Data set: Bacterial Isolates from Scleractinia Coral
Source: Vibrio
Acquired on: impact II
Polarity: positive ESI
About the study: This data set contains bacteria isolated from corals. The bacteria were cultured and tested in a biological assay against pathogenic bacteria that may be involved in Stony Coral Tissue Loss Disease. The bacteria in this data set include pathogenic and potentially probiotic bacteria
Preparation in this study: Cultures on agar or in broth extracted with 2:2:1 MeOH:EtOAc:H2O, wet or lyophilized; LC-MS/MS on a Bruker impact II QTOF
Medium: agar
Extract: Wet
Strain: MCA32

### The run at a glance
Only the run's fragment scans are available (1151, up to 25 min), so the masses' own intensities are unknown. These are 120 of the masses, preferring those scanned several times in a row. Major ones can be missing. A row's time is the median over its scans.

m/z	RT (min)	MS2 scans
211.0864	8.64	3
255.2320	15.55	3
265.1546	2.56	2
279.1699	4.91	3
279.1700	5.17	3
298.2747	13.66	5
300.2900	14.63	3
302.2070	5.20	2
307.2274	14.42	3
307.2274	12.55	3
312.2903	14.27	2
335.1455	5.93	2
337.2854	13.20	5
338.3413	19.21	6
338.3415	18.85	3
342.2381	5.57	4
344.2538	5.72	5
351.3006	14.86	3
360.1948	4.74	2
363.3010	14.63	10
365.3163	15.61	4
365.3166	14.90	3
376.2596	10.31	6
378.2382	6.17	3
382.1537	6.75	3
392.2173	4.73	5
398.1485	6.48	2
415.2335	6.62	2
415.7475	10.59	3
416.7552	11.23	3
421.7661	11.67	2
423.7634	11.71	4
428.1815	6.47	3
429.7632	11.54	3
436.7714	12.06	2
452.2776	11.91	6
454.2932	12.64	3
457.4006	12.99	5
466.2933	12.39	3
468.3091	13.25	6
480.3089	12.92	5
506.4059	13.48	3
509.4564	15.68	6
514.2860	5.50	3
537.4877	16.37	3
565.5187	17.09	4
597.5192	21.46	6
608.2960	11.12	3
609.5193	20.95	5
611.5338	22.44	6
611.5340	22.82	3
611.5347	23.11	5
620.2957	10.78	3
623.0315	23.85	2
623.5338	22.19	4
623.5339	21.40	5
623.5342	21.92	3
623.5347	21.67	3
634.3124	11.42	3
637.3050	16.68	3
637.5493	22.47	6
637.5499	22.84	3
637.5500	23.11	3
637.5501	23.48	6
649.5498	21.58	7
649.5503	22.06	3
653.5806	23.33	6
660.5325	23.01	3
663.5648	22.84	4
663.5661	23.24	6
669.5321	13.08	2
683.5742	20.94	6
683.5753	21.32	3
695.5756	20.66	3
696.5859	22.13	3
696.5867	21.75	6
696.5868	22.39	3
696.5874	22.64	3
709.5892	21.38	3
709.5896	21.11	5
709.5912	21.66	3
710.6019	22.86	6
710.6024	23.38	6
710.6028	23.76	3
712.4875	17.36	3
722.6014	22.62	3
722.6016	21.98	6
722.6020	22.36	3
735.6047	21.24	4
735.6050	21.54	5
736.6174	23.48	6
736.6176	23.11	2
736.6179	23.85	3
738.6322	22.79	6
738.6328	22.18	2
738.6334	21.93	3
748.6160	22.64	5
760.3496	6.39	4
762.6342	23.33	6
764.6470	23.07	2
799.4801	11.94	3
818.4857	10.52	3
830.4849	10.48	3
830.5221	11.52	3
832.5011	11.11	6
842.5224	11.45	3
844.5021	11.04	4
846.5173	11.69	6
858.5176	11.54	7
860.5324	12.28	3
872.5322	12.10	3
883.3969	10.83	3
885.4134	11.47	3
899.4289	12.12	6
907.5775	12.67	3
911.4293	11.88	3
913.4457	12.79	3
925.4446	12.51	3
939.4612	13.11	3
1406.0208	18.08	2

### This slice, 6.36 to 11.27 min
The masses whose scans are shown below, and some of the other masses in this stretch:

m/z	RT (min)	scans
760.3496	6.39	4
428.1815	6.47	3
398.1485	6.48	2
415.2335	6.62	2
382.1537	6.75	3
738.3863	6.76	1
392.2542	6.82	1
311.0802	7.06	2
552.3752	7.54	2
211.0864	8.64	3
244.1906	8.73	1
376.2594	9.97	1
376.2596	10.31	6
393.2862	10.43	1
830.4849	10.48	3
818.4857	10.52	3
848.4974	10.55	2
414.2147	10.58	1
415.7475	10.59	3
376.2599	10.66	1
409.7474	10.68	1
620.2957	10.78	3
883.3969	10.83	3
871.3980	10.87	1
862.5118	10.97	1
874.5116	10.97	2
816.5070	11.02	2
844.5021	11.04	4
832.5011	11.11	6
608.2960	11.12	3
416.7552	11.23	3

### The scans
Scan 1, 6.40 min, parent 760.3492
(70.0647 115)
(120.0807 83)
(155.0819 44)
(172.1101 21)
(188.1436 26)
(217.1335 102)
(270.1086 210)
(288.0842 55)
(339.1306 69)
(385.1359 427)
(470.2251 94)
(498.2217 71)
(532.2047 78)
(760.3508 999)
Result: Ion formula probably C33H51N7NaO12+. This ion alone may not settle the call.
Peak formulas, by exact mass: 70.0647 = C4H8N+; 120.0807 = C8H10N+; 155.0819 = C7H11N2O2+; 172.1101 = C10H15NNa+; 188.1436 = C13H18N+; 217.1335 = C13H17N2O+; 270.1086 = C11H16N3O5+; 532.2047 = C24H30N5O9+; 760.3508 = precursor

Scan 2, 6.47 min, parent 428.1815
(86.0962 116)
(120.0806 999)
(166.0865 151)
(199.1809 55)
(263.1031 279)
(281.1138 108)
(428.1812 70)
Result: [M+H]+ of C22H25N3O6; a weak lead is Phe-Asp-Phe, NC(Cc1ccccc1)C(=O)NC(CC(=O)O)C(=O)NC(Cc1ccccc1)C(=O)O or something close to it.
Peak formulas, by exact mass: 86.0962 = C5H12N+; 120.0806 = C8H10N+; 166.0865 = C9H12NO2+; 263.1031 = C13H15N2O4+; 281.1138 = C13H17N2O5+; 428.1812 = precursor

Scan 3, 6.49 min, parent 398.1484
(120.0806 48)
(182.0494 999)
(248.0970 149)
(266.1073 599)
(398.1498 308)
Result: [M+H]+ of C16H23N5O5S; best candidate, uncertain: 2-Methylthioribosyl-trans-zeatin, CSc1nc(NCC=C(C)CO)c2ncn(C3OC(CO)C(O)C3O)c2n1.
Ranked candidates for C16H23N5O5S [M+H]+: 2-Methylthioribosyl-trans-zeatin, CSc1nc(NCC=C(C)CO)c2ncn(C3OC(CO)C(O)C3O)c2n1: 0.70; something else: 0.30
Peak formulas, by exact mass: 120.0806 = C8H10N+; 182.0494 = C6H8N5S+; 248.0970 = C11H14N5S+; 266.1073 = C11H16N5OS+; 398.1498 = precursor

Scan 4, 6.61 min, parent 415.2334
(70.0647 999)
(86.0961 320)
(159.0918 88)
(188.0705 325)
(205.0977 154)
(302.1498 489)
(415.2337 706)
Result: Likely formula C22H30N4O4 ([M+H]+, ion C22H31N4O4+). Likely class: Carboxylic acids and derivatives.
Ranked candidates for C22H30N4O4 [M+H]+: CC(C)CC(N)C(=O)N1CCCC1C(=O)NC(Cc1c[nH]c2ccccc12)C(=O)O: 0.17; CCC(C)C(N)C(=O)N1CCCC1C(=O)NC(Cc1c[nH]c2ccccc12)C(=O)O: 0.06; something else: 0.77
Peak formulas, by exact mass: 70.0647 = C4H8N+; 86.0961 = C5H12N+; 159.0918 = C10H11N2+; 188.0705 = C11H10NO2+; 205.0977 = C11H13N2O2+; 302.1498 = C16H20N3O3+; 415.2337 = precursor

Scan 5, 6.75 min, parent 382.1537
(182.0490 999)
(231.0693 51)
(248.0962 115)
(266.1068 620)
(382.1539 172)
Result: Likely formula C16H23N5O4S ([M+H]+, ion C16H24N5O4S+). Likely class: Purine nucleosides.
Ranked candidates for C16H23N5O4S [M+H]+: CSc1nc(NCC=C(C)CO)c2ncn(C3CC(O)C(CO)O3)c2n1 (in silico): 0.20; something else: 0.80
Peak formulas, by exact mass: 248.0962 = C11H14N5S+; 266.1068 = C11H16N5OS+; 382.1539 = precursor

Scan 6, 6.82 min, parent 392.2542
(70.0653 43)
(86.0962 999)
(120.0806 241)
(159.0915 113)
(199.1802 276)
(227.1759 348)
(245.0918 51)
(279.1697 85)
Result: [M+H]+ of C21H33N3O4; a weak lead is Leu-Leu-Phe, CC(C)CC(N)C(=O)NC(CC(C)C)C(=O)NC(Cc1ccccc1)C(=O)O or something close to it. Likely class: Polypeptides.
Ranked candidates for C21H33N3O4 [M+H]+: Leu-Leu-Phe, CC(C)CC(N)C(=O)NC(CC(C)C)C(=O)NC(Cc1ccccc1)C(=O)O: 0.21; Ile-Leu-Phe, CCC(C)C(N)C(=O)NC(CC(C)C)C(=O)NC(Cc1ccccc1)C(=O)O: 0.05; Leu-Ile-Phe, CCC(C)C(NC(=O)C(N)CC(C)C)C(=O)NC(Cc1ccccc1)C(=O)O: 0.05; Ile-Ile-Phe, CCC(C)C(N)C(=O)NC(C(=O)NC(Cc1ccccc1)C(=O)O)C(C)CC: 0.04; something else: 0.65
Peak formulas, by exact mass: 70.0653 = C4H8N+; 86.0962 = C5H12N+; 120.0806 = C8H10N+; 159.0915 = C10H11N2+; 199.1802 = C11H23N2O+; 227.1759 = C12H23N2O2+; 279.1697 = C15H23N2O3+

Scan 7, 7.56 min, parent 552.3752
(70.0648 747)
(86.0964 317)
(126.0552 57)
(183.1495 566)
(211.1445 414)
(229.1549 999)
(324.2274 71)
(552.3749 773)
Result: Likely formula C28H49N5O6 ([M+H]+, ion C28H50N5O6+). Likely class: Carboxylic acids and derivatives.
Ranked candidates for C28H49N5O6 [M+H]+: CC(C)CC(N)C(=O)N1CCCC1C(=O)NC(CC(C)C)C(=O)N1CCCC1C(=O)NC(CC(C)C)C(=O)O: 0.22; CCC(C)C(N)C(=O)N1CCCC1C(=O)NC(C(=O)N1CCCC1C(=O)NC(C(=O)O)C(C)CC)C(C)CC (in silico): 0.14; something else: 0.64
Peak formulas, by exact mass: 70.0648 = C4H8N+; 86.0964 = C5H12N+; 126.0552 = C6H8NO2+; 183.1495 = C10H19N2O+; 211.1445 = C11H19N2O2+; 229.1549 = C11H21N2O3+; 324.2274 = C17H30N3O3+; 552.3749 = precursor

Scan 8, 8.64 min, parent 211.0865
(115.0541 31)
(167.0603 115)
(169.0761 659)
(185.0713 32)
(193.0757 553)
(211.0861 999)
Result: Likely 1-acetyl beta carboline, CC(=O)c1nccc2c1[nH]c1ccccc12 (C13H10N2O, [M+H]+).
Ranked candidates for C13H10N2O [M+H]+: 1-acetyl beta carboline, CC(=O)c1nccc2c1[nH]c1ccccc12: 0.74; 1-(3H-benzo[e]benzimidazol-2-yl)ethanone, CC(=O)c1nc2c(ccc3ccccc32)[nH]1: 0.05; something else: 0.21
Peak formulas, by exact mass: 115.0541 = C9H7+ (C4H4N2O lost); 167.0603 = C11H7N2+ (C2H4O lost); 169.0761 = C11H9N2+ (C2H2O lost); 185.0713 = C11H9N2O+ (C2H2 lost); 193.0757 = C13H9N2+ (H2O lost); 211.0861 = precursor

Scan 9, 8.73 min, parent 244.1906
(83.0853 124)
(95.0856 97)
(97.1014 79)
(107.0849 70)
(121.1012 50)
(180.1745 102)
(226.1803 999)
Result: Likely formula C13H25NO3 ([M+H]+, ion C13H26NO3+). Likely class: Fatty Acyls.
Ranked candidates for C13H25NO3 [M+H]+: 13-amino-13-oxotridecanoic acid, NC(=O)CCCCCCCCCCCC(=O)O (in silico): 0.21; something else: 0.79
Peak formulas, by exact mass: 83.0853 = C6H11+; 95.0856 = C7H11+; 97.1014 = C7H13+; 107.0849 = C8H11+; 121.1012 = C9H13+; 180.1745 = C12H22N+ (CH2O2 + H2O lost); 226.1803 = C13H24NO2+ (H2O lost)

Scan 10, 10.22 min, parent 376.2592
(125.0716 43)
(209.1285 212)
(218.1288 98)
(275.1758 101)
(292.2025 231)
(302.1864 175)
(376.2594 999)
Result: [M+H]+ of C21H33N3O3; best candidate, uncertain: CC(C)(C)C(=O)Nc1cc(NC(=O)C(C)(C)C)cc(NC(=O)C(C)(C)C)c1.
Ranked candidates for C21H33N3O3 [M+H]+: CC(C)(C)C(=O)Nc1cc(NC(=O)C(C)(C)C)cc(NC(=O)C(C)(C)C)c1: 0.68; something else: 0.32
Peak formulas, by exact mass: 125.0716 = C6H9N2O+; 209.1285 = C11H17N2O2+; 218.1288 = C12H16N3O+; 275.1758 = C16H23N2O2+; 292.2025 = C16H26N3O2+ (C5H8O lost); 302.1864 = C17H24N3O2+ (C4H10O lost); 376.2594 = precursor

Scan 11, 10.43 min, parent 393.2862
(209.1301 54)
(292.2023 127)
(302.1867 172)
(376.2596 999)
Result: [M+NH4]+ of C21H33N3O3; best candidate, uncertain: CC(C)(C)C(=O)Nc1cc(NC(=O)C(C)(C)C)cc(NC(=O)C(C)(C)C)c1. Likely class: Benzene and substituted derivatives.
Ranked candidates for C21H33N3O3 [M+NH4]+: CC(C)(C)C(=O)Nc1cc(NC(=O)C(C)(C)C)cc(NC(=O)C(C)(C)C)c1: 0.65; N-[3,5-bis(2-methylbutanoylamino)phenyl]-2-methylbutanamide, CCC(C)C(=O)Nc1cc(NC(=O)C(C)CC)cc(NC(=O)C(C)CC)c1: 0.05; something else: 0.30
Peak formulas, by exact mass: 292.2023 = C16H26N3O2+; 302.1867 = C19H26O3+•; 376.2596 = C21H34N3O3+ (NH3 lost)

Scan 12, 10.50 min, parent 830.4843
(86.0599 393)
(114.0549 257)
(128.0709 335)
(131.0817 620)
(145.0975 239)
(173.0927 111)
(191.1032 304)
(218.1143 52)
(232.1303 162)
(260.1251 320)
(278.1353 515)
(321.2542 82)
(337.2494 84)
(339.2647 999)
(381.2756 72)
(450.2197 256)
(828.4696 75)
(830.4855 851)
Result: [M+H]+ of C38H67N7O13; probably Amphibactin S, CCCCCCC=CCCCCCC(=O)NC(CCCN(O)C(C)=O)C(=O)NC(CCCN(O)C(C)=O)C(=O)NC(CO)C(=O)NC(CCCN(O)C(C)=O)C(=O)O or a near isomer. Likely class: Carboxylic acids and derivatives.
Peak formulas, by exact mass: 86.0599 = C4H8NO+; 114.0549 = C5H8NO2+; 128.0709 = C6H10NO2+; 131.0817 = C5H11N2O2+; 145.0975 = C6H13N2O2+; 173.0927 = C7H13N2O3+; 232.1303 = C10H14N7+; 321.2542 = C19H33N2O2+; 337.2494 = C19H33N2O3+; 339.2647 = C19H35N2O3+; 830.4855 = precursor

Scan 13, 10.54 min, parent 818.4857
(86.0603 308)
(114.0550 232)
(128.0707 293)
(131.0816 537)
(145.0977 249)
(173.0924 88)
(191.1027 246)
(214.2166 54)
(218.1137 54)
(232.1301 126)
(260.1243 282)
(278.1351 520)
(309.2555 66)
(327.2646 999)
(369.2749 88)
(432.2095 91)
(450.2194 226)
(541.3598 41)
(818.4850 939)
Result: Likely formula C37H67N7O13 ([M+H]+, ion C37H68N7O13+). Likely class: Carboxylic acids and derivatives.
Ranked candidates for C37H67N7O13 [M+H]+: CC(=O)N(O)CCCC(NC(=O)C(CO)NC(=O)C(CCCN(O)C(C)=O)NC(=O)C(CCCN(O)C(C)=O)NC(=O)CCCCCCCCCC(C)C)C(=O)O (in silico): 0.11; CCCCCCCCCCCCC(=O)NC(CCCN(O)C(C)=O)C(=O)NC(CCCN(O)C(C)=O)C(=O)NC(CO)C(=O)NC(CCCN(O)C(C)=O)C(=O)O (in silico): 0.06; CCC(C)CCCCCCCCC(=O)NC(CCCN(O)C(C)=O)C(=O)NC(CCCN(O)C(C)=O)C(=O)NC(CO)C(=O)NC(CCCN(O)C(C)=O)C(=O)O (in silico): 0.03; something else: 0.80
Peak formulas, by exact mass: 86.0603 = C4H8NO+; 114.0550 = C5H8NO2+; 128.0707 = C6H10NO2+; 131.0816 = C5H11N2O2+; 145.0977 = C6H13N2O2+; 173.0924 = C7H13N2O3+; 191.1027 = C7H15N2O4+; 214.2166 = C13H28NO+; 218.1137 = C8H16N3O4+; 260.1243 = C10H18N3O5+; 327.2646 = C18H35N2O3+; 432.2095 = C17H30N5O8+; 818.4850 = precursor

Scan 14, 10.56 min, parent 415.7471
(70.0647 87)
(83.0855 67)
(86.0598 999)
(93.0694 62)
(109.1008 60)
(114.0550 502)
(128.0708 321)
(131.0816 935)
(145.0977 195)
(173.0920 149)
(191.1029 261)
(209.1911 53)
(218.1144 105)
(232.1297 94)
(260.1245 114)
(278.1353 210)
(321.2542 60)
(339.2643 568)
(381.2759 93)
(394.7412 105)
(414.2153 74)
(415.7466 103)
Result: Low-mass fragments fit 173.0920 C7H13N2O3+, 145.0977 C6H13N2O2+, 131.0816 C5H11N2O2+, 128.0708 C6H10NO2+, 114.0550 C5H8NO2+, 109.1008 C8H13+, 93.0694 C7H9+, 86.0598 C4H8NO+, 83.0855 C6H11+, 70.0647 C4H8N+.

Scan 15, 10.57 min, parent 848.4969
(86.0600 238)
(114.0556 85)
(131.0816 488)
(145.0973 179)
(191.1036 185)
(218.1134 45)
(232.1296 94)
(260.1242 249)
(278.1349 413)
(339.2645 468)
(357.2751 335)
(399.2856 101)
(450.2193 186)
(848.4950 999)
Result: Likely formula C38H69N7O14 ([M+H]+, ion C38H70N7O14+).
Ranked candidates for C38H69N7O14 [M+H]+: CCCCCCCCCCCC(O)CC(=O)NC(CCCN(O)C(C)=O)C(=O)NC(CCCN(O)C(C)=O)C(=O)NC(CO)C(=O)NC(CCCN(O)C(C)=O)C(=O)O (in silico): 0.20; something else: 0.80
Peak formulas, by exact mass: 86.0600 = C4H8NO+; 114.0556 = C5H8NO2+; 131.0816 = C5H11N2O2+; 145.0973 = C6H13N2O2+; 218.1134 = C8H16N3O4+; 260.1242 = C10H18N3O5+; 339.2645 = C19H35N2O3+; 848.4950 = precursor

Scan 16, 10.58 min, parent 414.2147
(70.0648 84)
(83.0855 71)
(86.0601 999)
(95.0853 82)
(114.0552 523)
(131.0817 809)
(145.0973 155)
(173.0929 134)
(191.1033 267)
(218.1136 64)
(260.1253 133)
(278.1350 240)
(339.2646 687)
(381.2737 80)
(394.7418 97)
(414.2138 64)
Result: Likely formula C21H33N3O3 ([M+K]+, ion C21H33KN3O3+). This ion alone may not settle the call.
Peak formulas, by exact mass: 70.0648 = C4H8N+; 83.0855 = C6H11+; 86.0601 = C4H8NO+; 95.0853 = C7H11+; 114.0552 = C5H8NO2+; 131.0817 = C5H11N2O2+; 145.0973 = C6H13N2O2+; 173.0929 = C7H13N2O3+; 414.2138 = precursor

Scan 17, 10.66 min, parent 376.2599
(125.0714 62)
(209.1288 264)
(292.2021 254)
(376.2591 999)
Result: Comes out with scan 16, and together they fit one molecule, C21H33N3O3, as [M+K]+ there and [M+H]+ here. [M+H]+ of C21H33N3O3; best candidate, uncertain: CC(C)(C)C(=O)Nc1cc(NC(=O)C(C)(C)C)cc(NC(=O)C(C)(C)C)c1.
Ranked candidates for C21H33N3O3 [M+H]+: CC(C)(C)C(=O)Nc1cc(NC(=O)C(C)(C)C)cc(NC(=O)C(C)(C)C)c1: 0.66; something else: 0.34
Peak formulas, by exact mass: 125.0714 = C6H9N2O+; 209.1288 = C11H17N2O2+; 292.2021 = C16H26N3O2+ (C5H8O lost); 376.2591 = precursor

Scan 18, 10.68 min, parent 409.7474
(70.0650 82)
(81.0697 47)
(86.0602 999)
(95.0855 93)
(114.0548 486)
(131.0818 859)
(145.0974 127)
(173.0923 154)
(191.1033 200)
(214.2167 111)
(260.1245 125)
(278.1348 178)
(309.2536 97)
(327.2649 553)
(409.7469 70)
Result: Low-mass fragments fit 173.0923 C7H13N2O3+, 145.0974 C6H13N2O2+, 131.0818 C5H11N2O2+, 114.0548 C5H8NO2+, 95.0855 C7H11+, 86.0602 C4H8NO+, 70.0650 C4H8N+.

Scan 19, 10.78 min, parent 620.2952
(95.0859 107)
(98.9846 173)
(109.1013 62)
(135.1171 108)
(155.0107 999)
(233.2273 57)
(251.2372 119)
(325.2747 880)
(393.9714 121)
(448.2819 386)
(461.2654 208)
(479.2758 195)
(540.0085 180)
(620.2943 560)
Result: Losses from the precursor: C2H8NO4P to 479.2758. Low-mass fragments fit 135.1171 C10H15+, 109.1013 C8H13+, 95.0859 C7H11+. Candidate ion formulas, none certain: C25H52NO12P2+ 0.14.

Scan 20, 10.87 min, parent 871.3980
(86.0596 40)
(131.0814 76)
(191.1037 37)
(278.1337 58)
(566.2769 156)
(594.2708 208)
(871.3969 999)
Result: Low-mass fragments fit 131.0814 C5H11N2O2+, 86.0596 C4H8NO+.

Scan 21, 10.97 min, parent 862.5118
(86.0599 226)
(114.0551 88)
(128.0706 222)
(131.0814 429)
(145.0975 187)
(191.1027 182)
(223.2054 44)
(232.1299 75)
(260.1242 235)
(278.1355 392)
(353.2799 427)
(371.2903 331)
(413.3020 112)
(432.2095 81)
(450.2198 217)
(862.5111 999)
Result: Ion formula probably C39H72N7O14+.
Peak formulas, by exact mass: 86.0599 = C4H8NO+; 114.0551 = C5H8NO2+; 128.0706 = C6H10NO2+; 131.0814 = C5H11N2O2+; 145.0975 = C6H13N2O2+; 191.1027 = C7H15N2O4+; 223.2054 = C15H27O+; 260.1242 = C10H18N3O5+; 353.2799 = C20H37N2O3+; 432.2095 = C17H30N5O8+; 862.5111 = precursor

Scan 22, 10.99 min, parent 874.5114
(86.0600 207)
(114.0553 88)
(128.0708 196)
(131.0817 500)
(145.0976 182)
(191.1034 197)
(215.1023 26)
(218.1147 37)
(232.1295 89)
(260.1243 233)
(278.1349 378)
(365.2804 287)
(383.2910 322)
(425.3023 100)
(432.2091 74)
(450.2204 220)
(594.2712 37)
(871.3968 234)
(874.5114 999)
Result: Ion formula probably C40H72N7O14+.
Ranked candidates for C40H71N7O14 [M+H]+: CCCCCCC=CCCCCCC(O)CC(=O)NC(CCCN(O)C(C)=O)C(=O)NC(CCCN(O)C(C)=O)C(=O)NC(CO)C(=O)NC(CCCN(O)C(C)=O)C(=O)O (in silico): 0.12; something else: 0.88
Peak formulas, by exact mass: 86.0600 = C4H8NO+; 114.0553 = C5H8NO2+; 128.0708 = C6H10NO2+; 131.0817 = C5H11N2O2+; 145.0976 = C6H13N2O2+; 215.1023 = C9H15N2O4+; 218.1147 = C9H12N7+; 260.1243 = C10H18N3O5+; 365.2804 = C21H37N2O3+; 594.2712 = C22H40N7O12+; 874.5114 = precursor

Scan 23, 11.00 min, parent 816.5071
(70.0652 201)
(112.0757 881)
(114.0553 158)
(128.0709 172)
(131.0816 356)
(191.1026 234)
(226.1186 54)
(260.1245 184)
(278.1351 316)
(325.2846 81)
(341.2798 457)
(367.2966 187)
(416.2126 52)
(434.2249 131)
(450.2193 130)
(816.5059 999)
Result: Likely formula C38H69N7O12 ([M+H]+, ion C38H70N7O12+). Likely class: Carboxylic acids and derivatives.
Peak formulas, by exact mass: 70.0652 = C4H8N+; 112.0757 = C6H10NO+; 114.0553 = C5H8NO2+; 128.0709 = C6H10NO2+; 131.0816 = C5H11N2O2+; 191.1026 = C7H15N2O4+; 226.1186 = C10H16N3O3+; 325.2846 = C19H37N2O2+; 341.2798 = C19H37N2O3+; 367.2966 = C21H39N2O3+; 450.2193 = C17H32N5O9+; 816.5059 = precursor

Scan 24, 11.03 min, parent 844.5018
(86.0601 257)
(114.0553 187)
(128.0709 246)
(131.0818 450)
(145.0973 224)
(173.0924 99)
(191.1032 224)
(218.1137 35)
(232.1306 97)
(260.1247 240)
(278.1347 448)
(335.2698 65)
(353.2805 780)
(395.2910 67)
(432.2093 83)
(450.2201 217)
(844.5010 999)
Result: Likely formula C39H69N7O13 ([M+H]+, ion C39H70N7O13+).
Ranked candidates for C39H69N7O13 [M+H]+: CCCCCC=CCCCCCCCC(=O)NC(CCCN(O)C(C)=O)C(=O)NC(CCCN(O)C(C)=O)C(=O)NC(CO)C(=O)NC(CCCN(O)C(C)=O)C(=O)O (in silico): 0.17; something else: 0.83
Peak formulas, by exact mass: 86.0601 = C4H8NO+; 114.0553 = C5H8NO2+; 128.0709 = C6H10NO2+; 131.0818 = C5H11N2O2+; 145.0973 = C6H13N2O2+; 173.0924 = C7H13N2O3+; 218.1137 = C8H16N3O4+; 232.1306 = C10H14N7+; 278.1347 = C10H20N3O6+; 335.2698 = C20H35N2O2+; 353.2805 = C20H37N2O3+; 432.2093 = C17H30N5O8+; 844.5010 = precursor

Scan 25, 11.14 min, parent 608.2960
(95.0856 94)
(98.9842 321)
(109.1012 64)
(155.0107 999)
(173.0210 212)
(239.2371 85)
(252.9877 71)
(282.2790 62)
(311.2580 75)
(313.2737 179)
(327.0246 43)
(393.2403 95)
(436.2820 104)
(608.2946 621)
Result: Low-mass fragments fit 109.1012 C8H13+, 95.0856 C7H11+.

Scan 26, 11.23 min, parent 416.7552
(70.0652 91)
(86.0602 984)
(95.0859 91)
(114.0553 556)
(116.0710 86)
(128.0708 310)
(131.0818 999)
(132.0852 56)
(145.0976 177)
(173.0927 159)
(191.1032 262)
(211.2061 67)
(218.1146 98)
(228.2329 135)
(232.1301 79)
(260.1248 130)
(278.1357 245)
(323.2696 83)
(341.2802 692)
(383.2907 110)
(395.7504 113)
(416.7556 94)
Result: Low-mass fragments fit 145.0976 C6H13N2O2+, 131.0818 C5H11N2O2+, 128.0708 C6H10NO2+, 116.0710 C5H10NO2+, 114.0553 C5H8NO2+, 95.0859 C7H11+, 86.0602 C4H8NO+, 70.0652 C4H8N+.

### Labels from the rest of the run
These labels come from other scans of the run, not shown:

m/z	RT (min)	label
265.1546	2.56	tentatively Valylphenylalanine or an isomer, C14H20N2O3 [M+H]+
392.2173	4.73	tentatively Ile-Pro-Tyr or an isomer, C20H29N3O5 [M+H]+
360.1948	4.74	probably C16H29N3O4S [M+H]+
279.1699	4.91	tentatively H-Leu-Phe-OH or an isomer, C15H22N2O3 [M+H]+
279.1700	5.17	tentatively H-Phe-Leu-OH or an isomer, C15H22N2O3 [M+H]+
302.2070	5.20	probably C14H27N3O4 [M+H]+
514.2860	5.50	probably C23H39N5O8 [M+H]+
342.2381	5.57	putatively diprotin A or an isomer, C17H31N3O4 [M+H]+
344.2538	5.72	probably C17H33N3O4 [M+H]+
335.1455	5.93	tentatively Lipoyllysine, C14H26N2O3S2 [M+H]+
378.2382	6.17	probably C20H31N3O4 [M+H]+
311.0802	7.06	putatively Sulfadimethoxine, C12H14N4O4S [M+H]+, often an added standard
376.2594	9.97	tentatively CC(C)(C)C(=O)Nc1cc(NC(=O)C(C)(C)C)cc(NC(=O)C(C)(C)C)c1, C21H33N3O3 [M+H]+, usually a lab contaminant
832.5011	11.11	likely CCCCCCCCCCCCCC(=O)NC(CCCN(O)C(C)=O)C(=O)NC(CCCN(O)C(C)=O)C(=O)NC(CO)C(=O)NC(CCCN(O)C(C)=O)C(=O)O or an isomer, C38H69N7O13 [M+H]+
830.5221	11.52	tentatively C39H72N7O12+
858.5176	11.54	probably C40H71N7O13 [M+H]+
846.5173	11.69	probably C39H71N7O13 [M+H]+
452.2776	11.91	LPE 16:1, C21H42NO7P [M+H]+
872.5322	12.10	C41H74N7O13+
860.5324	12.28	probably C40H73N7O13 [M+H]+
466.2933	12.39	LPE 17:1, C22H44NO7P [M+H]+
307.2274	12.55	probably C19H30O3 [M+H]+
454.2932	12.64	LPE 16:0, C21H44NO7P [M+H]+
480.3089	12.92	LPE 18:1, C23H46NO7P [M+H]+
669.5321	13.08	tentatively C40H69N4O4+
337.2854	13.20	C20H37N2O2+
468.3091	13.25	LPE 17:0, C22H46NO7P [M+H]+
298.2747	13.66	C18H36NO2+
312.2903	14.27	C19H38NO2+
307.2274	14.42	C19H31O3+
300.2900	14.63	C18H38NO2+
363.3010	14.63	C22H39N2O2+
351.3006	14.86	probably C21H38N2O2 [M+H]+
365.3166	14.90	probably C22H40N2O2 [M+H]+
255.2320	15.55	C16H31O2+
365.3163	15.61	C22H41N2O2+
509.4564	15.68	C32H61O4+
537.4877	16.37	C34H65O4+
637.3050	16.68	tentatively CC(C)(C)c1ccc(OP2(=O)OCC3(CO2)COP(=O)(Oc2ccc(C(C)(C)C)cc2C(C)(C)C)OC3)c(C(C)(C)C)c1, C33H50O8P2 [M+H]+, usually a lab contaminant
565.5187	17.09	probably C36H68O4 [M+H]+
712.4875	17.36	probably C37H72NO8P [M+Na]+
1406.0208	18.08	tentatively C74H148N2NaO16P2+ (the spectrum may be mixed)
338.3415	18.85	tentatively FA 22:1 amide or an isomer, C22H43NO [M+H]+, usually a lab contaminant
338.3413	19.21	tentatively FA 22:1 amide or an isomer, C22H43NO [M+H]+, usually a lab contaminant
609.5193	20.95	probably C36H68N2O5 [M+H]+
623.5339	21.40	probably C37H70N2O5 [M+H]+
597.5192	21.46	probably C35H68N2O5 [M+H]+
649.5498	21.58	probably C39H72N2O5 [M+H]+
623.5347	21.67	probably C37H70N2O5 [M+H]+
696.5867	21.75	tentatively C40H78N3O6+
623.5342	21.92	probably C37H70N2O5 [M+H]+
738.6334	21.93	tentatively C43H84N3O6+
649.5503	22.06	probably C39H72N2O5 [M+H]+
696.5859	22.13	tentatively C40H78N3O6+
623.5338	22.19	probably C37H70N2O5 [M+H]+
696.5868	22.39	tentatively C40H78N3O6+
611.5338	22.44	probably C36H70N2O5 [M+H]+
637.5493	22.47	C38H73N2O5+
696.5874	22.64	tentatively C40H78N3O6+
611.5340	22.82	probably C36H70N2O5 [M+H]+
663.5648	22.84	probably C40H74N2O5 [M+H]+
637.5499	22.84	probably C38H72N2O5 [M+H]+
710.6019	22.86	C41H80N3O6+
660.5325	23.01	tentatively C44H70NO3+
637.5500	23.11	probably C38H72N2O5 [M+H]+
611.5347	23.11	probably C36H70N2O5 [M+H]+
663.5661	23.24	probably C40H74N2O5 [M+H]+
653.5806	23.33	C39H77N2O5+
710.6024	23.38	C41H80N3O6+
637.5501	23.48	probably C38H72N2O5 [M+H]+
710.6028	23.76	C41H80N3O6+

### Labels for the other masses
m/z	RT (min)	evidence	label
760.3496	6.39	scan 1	tentatively C33H51N7NaO12+
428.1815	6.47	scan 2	tentatively Phe-Asp-Phe or an isomer, C22H25N3O6 [M+H]+
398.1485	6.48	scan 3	tentatively 2-Methylthioribosyl-trans-zeatin, C16H23N5O5S [M+H]+
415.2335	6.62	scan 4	probably C22H30N4O4 [M+H]+
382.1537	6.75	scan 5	probably C16H23N5O4S [M+H]+
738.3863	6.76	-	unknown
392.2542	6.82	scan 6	tentatively Leu-Leu-Phe or an isomer, C21H33N3O4 [M+H]+
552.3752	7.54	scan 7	probably C28H49N5O6 [M+H]+
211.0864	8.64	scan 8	likely 1-acetyl beta carboline, C13H10N2O [M+H]+
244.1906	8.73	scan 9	probably C13H25NO3 [M+H]+
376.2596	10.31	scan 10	tentatively CC(C)(C)C(=O)Nc1cc(NC(=O)C(C)(C)C)cc(NC(=O)C(C)(C)C)c1, C21H33N3O3 [M+H]+, usually a lab contaminant
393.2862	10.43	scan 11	tentatively CC(C)(C)C(=O)Nc1cc(NC(=O)C(C)(C)C)cc(NC(=O)C(C)(C)C)c1, C21H33N3O3 [M+NH4]+, usually a lab contaminant
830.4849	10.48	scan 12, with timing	likely Amphibactin S or an isomer, C38H67N7O13 [M+H]+, though it may just be [M+H-H2O]+ of the molecule that gives 848.4974 (C38H69N7O14)
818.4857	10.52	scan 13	probably C37H67N7O13 [M+H]+
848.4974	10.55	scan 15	probably C38H69N7O14 [M+H]+
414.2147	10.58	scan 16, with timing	probably [M+K]+ of the molecule that gives 376.2599 (C21H33N3O3), usually a lab contaminant
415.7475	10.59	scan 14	unknown
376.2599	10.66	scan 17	tentatively CC(C)(C)C(=O)Nc1cc(NC(=O)C(C)(C)C)cc(NC(=O)C(C)(C)C)c1, C21H33N3O3 [M+H]+, usually a lab contaminant
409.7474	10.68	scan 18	unknown
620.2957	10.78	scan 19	unknown
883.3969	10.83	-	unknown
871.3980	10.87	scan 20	unknown
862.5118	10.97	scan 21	tentatively C39H72N7O14+
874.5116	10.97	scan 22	tentatively C40H72N7O14+
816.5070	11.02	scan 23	probably C38H69N7O12 [M+H]+
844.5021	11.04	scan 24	probably C39H69N7O13 [M+H]+
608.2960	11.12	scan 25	unknown
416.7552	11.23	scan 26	unknown
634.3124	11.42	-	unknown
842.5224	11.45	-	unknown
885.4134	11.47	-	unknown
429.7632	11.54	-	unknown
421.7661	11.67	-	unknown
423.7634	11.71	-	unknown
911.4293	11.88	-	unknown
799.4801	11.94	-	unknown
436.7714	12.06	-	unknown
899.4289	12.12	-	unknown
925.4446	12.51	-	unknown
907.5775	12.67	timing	probably [2M+H]+ of the molecule that gives 454.2932 (LPE 16:0)
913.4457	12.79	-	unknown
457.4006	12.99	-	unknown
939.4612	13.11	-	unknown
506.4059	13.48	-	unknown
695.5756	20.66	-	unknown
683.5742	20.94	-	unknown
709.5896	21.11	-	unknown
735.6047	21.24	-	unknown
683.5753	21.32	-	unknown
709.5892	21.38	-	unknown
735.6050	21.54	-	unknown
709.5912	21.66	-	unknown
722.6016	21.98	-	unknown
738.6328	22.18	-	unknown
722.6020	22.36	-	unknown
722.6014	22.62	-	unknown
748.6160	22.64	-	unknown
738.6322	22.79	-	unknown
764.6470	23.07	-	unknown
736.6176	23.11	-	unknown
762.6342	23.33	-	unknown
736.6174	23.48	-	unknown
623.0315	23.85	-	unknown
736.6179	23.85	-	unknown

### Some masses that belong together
- At 10.66 min, 2 masses probably come from one molecule, tentatively CC(C)(C)C(=O)Nc1cc(NC(=O)C(C)(C)C)cc(NC(=O)C(C)(C)C)c1 (C21H33N3O3), usually a lab contaminant: 376.2599 [M+H]+ and 414.2147 [M+K]+.
- At 12.64 min, 2 masses probably come from one molecule, LPE 16:0 (C21H44NO7P): 454.2932 [M+H]+ and 907.5775 [2M+H]+.